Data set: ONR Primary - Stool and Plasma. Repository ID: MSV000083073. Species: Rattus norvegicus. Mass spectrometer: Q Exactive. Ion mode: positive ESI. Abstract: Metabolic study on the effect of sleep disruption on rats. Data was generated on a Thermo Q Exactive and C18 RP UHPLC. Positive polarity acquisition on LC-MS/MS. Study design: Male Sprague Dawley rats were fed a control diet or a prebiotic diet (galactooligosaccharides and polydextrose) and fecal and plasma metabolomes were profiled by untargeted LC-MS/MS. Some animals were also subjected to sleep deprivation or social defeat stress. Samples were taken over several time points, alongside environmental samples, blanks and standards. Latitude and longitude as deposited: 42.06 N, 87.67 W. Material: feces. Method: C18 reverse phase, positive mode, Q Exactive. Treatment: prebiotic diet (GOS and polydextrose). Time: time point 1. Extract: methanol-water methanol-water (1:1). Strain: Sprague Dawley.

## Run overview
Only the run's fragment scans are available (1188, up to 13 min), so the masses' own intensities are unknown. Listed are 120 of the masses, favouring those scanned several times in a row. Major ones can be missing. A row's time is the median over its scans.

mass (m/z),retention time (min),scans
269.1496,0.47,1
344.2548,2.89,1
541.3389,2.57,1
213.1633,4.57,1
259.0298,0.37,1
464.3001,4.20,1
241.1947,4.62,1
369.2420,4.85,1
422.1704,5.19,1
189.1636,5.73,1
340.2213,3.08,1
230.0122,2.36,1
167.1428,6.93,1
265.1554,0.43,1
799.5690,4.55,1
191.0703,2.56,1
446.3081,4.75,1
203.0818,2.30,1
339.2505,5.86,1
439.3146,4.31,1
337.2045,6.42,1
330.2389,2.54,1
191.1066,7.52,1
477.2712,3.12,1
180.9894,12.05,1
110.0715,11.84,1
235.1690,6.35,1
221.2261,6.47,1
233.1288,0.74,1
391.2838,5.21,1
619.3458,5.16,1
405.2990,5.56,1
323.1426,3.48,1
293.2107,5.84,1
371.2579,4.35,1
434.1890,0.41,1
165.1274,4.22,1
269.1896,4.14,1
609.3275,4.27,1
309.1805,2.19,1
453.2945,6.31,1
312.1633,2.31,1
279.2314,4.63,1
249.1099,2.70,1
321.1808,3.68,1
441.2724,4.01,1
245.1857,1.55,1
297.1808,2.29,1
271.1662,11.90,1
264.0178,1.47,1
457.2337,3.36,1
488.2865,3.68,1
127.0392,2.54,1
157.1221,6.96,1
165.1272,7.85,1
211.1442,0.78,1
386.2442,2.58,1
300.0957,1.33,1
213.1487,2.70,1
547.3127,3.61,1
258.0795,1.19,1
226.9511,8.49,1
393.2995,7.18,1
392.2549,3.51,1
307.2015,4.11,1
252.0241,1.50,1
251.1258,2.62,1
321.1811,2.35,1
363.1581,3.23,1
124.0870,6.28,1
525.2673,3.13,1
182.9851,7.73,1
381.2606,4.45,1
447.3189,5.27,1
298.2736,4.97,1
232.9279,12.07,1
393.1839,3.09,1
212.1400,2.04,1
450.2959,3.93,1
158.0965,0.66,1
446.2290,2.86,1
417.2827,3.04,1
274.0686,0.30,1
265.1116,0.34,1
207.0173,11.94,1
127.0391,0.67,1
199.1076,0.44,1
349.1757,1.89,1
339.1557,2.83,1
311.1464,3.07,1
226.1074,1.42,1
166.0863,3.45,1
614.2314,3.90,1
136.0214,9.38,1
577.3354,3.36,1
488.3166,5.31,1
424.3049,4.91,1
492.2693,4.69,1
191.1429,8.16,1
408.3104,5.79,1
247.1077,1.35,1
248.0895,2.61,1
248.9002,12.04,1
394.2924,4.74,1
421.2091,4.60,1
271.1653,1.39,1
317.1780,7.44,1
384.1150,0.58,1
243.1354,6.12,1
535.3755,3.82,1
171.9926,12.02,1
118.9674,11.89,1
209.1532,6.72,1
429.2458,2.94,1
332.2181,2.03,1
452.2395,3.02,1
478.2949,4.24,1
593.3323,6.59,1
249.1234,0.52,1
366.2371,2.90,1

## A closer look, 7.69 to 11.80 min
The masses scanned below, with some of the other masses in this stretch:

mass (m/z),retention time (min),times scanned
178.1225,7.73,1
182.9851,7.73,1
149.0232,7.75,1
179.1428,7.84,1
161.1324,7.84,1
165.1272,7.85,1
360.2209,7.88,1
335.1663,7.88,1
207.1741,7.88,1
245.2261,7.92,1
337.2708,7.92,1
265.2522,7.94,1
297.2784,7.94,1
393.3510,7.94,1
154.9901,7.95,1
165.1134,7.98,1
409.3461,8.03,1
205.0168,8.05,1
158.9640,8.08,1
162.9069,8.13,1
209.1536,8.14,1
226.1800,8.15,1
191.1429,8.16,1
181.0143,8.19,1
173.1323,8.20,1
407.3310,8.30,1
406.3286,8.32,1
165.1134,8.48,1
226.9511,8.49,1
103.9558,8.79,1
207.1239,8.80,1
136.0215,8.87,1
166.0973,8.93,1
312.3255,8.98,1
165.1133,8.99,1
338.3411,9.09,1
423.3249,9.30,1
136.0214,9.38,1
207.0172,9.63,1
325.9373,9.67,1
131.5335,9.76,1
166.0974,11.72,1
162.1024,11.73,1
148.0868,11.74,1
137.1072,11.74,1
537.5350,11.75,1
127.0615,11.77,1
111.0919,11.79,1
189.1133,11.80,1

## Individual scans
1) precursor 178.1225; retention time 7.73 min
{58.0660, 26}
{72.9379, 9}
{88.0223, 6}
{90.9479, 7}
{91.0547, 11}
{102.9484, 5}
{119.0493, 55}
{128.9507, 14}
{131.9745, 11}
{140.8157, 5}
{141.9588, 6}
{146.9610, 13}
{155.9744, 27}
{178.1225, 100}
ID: Composition C11H16NO+; not identified further.

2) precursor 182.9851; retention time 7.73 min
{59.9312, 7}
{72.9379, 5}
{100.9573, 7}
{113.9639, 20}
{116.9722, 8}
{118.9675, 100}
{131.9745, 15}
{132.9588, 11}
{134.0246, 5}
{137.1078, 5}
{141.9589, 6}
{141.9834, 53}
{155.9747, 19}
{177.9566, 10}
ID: Reads as inorganic or metal-containing ion.

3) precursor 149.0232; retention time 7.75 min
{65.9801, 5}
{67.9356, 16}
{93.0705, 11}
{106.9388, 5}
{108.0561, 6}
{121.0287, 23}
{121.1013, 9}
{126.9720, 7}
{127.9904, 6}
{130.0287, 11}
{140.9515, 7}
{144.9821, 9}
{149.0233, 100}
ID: Tentative composition C8H5O3+.

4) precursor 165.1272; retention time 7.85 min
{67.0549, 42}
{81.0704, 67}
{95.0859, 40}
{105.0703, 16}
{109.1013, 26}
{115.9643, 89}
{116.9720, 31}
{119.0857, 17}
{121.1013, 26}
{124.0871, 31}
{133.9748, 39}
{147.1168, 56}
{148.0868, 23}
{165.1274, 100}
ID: Composition C11H17O+; not identified further.
Peaks: m/z 165.1274 precursor; m/z 147.1168 C11H15+ (H2O lost); m/z 121.1013 C9H13+ (C2H4O lost); m/z 119.0857 C9H11+ (C2H6O lost); m/z 109.1013 C8H13+ (C3H4O lost); m/z 105.0703 C8H9+ (C3H8O lost); m/z 95.0859 C7H11+ (C4H6O lost); m/z 81.0704 C6H9+ (C5H8O lost); m/z 67.0549 C5H7+ (C6H10O lost)

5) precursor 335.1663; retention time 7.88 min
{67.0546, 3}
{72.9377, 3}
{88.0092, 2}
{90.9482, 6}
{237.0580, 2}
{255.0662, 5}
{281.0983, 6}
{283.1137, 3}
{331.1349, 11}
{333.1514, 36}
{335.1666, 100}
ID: Probably not a sample metabolite as such: iron adduct ion, FeC18H31O2+. This scan alone may not settle the call.

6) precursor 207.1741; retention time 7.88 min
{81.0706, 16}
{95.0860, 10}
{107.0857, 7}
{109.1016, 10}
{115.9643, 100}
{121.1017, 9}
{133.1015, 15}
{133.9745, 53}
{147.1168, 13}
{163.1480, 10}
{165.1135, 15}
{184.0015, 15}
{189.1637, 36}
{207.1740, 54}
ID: C14H23O+; most likely C14H22O as [M+H]+. No structure assigned. Much of the strong signal is not assigned to this ion.

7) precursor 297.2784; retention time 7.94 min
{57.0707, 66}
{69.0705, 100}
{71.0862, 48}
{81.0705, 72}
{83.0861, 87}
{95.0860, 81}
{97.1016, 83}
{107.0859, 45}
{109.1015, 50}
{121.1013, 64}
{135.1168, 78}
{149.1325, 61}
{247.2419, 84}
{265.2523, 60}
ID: Tentatively the lipid FA 18:1 methyl ester (C19H36O2, [M+H]+).
Peaks: m/z 265.2523 C18H33O+ (CH4O lost); m/z 247.2419 C18H31+; m/z 149.1325 C11H17+; m/z 135.1168 C10H15+; m/z 121.1013 C9H13+; m/z 109.1015 C8H13+; m/z 107.0859 C8H11+; m/z 97.1016 C7H13+; m/z 95.0860 C7H11+; m/z 83.0861 C6H11+; m/z 81.0705 C6H9+; m/z 71.0862 C5H11+; m/z 69.0705 C5H9+; m/z 57.0707 C4H9+

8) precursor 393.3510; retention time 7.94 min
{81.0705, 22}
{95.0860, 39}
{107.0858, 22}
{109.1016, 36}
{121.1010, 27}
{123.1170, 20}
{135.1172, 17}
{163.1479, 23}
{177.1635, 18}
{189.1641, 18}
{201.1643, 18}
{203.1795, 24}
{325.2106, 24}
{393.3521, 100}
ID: Low-mass fragments fit 163.1479 C12H19+, 135.1172 C10H15+, 123.1170 C9H15+, 121.1010 C9H13+, 109.1016 C8H13+, 107.0858 C8H11+, 95.0860 C7H11+, 81.0705 C6H9+. Formula: undetermined. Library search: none.

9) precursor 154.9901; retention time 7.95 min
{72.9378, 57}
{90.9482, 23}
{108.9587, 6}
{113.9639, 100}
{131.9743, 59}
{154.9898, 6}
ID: Reads as inorganic or metal-containing ion.

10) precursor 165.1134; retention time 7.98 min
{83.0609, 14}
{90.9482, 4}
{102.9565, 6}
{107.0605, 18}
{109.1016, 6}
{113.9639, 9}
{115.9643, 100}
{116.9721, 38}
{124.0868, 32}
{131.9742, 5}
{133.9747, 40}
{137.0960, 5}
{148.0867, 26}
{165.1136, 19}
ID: Tentative composition C8H13N4+. Much of the strong signal is not assigned to this ion.

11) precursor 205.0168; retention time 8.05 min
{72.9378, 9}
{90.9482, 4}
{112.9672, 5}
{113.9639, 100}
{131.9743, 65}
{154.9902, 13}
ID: Reads as inorganic or metal-containing ion.

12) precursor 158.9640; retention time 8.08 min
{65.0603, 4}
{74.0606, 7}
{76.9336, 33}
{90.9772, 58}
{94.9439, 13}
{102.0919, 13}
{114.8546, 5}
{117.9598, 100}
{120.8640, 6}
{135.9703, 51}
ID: Reads as salt cluster ion.

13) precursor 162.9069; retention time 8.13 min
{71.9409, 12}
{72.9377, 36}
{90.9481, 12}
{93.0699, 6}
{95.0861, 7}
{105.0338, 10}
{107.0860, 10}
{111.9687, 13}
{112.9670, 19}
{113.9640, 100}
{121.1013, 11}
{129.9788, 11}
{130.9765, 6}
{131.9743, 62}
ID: Reads as inorganic or metal-containing ion.

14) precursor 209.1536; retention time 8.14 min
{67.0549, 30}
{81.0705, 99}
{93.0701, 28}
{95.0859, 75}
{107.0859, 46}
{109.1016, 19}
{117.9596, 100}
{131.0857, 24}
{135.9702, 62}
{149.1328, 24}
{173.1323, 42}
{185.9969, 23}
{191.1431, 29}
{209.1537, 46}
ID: Composition C13H21O2+; not identified further.
Peaks: m/z 209.1537 precursor; m/z 191.1431 C13H19O+ (H2O lost); m/z 173.1323 C13H17+ (2 H2O lost); m/z 149.1328 C11H17+ (C2H4O2 lost); m/z 131.0857 C10H11+; m/z 109.1016 C8H13+; m/z 107.0859 C8H11+; m/z 95.0859 C7H11+; m/z 93.0701 C7H9+; m/z 81.0705 C6H9+; m/z 67.0549 C5H7+

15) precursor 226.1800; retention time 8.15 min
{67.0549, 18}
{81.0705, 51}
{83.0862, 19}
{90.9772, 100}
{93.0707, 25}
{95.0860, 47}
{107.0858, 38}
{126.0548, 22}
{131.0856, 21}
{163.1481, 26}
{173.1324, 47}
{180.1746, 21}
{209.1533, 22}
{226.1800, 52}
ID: Composition C13H24NO2+; not identified further.
Peaks: m/z 226.1800 precursor; m/z 209.1533 C13H21O2+ (NH3 lost); m/z 180.1746 C12H22N+ (CH2O2 lost); m/z 173.1324 C13H17+ (2 H2O + NH3 lost); m/z 163.1481 C12H19+ (CH5NO2 lost); m/z 131.0856 C10H11+; m/z 126.0548 C6H8NO2+; m/z 107.0858 C8H11+; m/z 95.0860 C7H11+; m/z 93.0707 C7H9+; m/z 83.0862 C6H11+; m/z 81.0705 C6H9+; m/z 67.0549 C5H7+

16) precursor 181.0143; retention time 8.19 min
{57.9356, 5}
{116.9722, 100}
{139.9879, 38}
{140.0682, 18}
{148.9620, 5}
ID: Reads as inorganic or metal-containing ion.

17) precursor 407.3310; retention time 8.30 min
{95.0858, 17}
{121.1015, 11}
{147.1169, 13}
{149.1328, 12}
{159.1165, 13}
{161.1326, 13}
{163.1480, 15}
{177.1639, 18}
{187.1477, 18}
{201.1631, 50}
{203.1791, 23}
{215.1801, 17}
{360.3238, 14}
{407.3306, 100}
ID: Tentative composition C29H43O+.
Peaks: m/z 407.3306 precursor; m/z 215.1801 C16H23+; m/z 203.1791 C15H23+; m/z 187.1477 C14H19+; m/z 177.1639 C13H21+; m/z 163.1480 C12H19+; m/z 161.1326 C12H17+; m/z 159.1165 C12H15+; m/z 149.1328 C11H17+; m/z 147.1169 C11H15+; m/z 121.1015 C9H13+; m/z 95.0858 C7H11+

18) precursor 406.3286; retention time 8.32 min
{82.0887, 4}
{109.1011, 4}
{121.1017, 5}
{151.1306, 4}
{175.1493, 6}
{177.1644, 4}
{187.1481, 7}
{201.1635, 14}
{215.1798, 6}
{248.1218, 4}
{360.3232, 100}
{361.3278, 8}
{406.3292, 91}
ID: Precursor loses CH2O2 to 360.3232. Low-mass fragments fit 121.1017 C9H13+. Formula candidates: C20H44N3O5+ 0.13. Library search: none.

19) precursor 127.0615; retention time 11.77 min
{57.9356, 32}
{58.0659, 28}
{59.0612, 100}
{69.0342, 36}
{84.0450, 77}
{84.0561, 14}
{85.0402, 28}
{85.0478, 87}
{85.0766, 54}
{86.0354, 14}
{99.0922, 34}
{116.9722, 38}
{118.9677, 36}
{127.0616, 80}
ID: C4H7N4O+; most likely C4H6N4O as [M+H]+. No structure assigned.

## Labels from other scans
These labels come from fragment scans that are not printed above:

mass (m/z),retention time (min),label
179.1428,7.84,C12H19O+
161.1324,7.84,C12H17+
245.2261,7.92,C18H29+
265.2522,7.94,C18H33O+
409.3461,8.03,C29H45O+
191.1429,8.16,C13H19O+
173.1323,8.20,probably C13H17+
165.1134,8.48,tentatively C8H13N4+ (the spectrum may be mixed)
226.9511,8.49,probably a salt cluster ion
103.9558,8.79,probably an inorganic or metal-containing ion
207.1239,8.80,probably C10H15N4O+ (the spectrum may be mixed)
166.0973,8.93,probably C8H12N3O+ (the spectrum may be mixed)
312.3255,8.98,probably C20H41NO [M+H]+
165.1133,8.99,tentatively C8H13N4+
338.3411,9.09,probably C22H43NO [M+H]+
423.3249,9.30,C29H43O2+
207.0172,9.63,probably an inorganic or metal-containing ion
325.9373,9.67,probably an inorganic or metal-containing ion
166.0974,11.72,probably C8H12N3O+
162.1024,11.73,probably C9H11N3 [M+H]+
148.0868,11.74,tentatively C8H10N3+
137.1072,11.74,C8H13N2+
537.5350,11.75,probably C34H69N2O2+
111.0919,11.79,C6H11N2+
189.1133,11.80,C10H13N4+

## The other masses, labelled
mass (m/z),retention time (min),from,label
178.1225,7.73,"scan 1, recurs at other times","probably C11H16NO+ (perhaps background, or a peak's tail)"
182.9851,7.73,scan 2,probably an inorganic or metal-containing ion
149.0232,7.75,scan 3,tentatively C8H5O3+
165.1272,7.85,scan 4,C11H17O+
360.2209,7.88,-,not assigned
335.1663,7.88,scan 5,probably an iron adduct ion
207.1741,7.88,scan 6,probably C14H22O [M+H]+ (the spectrum may be mixed)
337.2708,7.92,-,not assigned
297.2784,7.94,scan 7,"tentatively FA 18:1 methyl ester, C19H36O2 [M+H]+"
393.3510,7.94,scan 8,not assigned
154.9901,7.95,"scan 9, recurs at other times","probably an inorganic or metal-containing ion (perhaps background, or a peak's tail)"
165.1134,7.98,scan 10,tentatively C8H13N4+ (the spectrum may be mixed)
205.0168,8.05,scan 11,probably an inorganic or metal-containing ion
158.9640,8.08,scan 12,probably a salt cluster ion
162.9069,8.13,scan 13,probably an inorganic or metal-containing ion
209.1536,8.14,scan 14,C13H21O2+
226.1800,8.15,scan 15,C13H24NO2+
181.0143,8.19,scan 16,probably an inorganic or metal-containing ion
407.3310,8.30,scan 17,tentatively C29H43O+
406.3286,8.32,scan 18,not assigned
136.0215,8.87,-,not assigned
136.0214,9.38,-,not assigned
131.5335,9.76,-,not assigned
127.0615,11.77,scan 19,probably C4H6N4O [M+H]+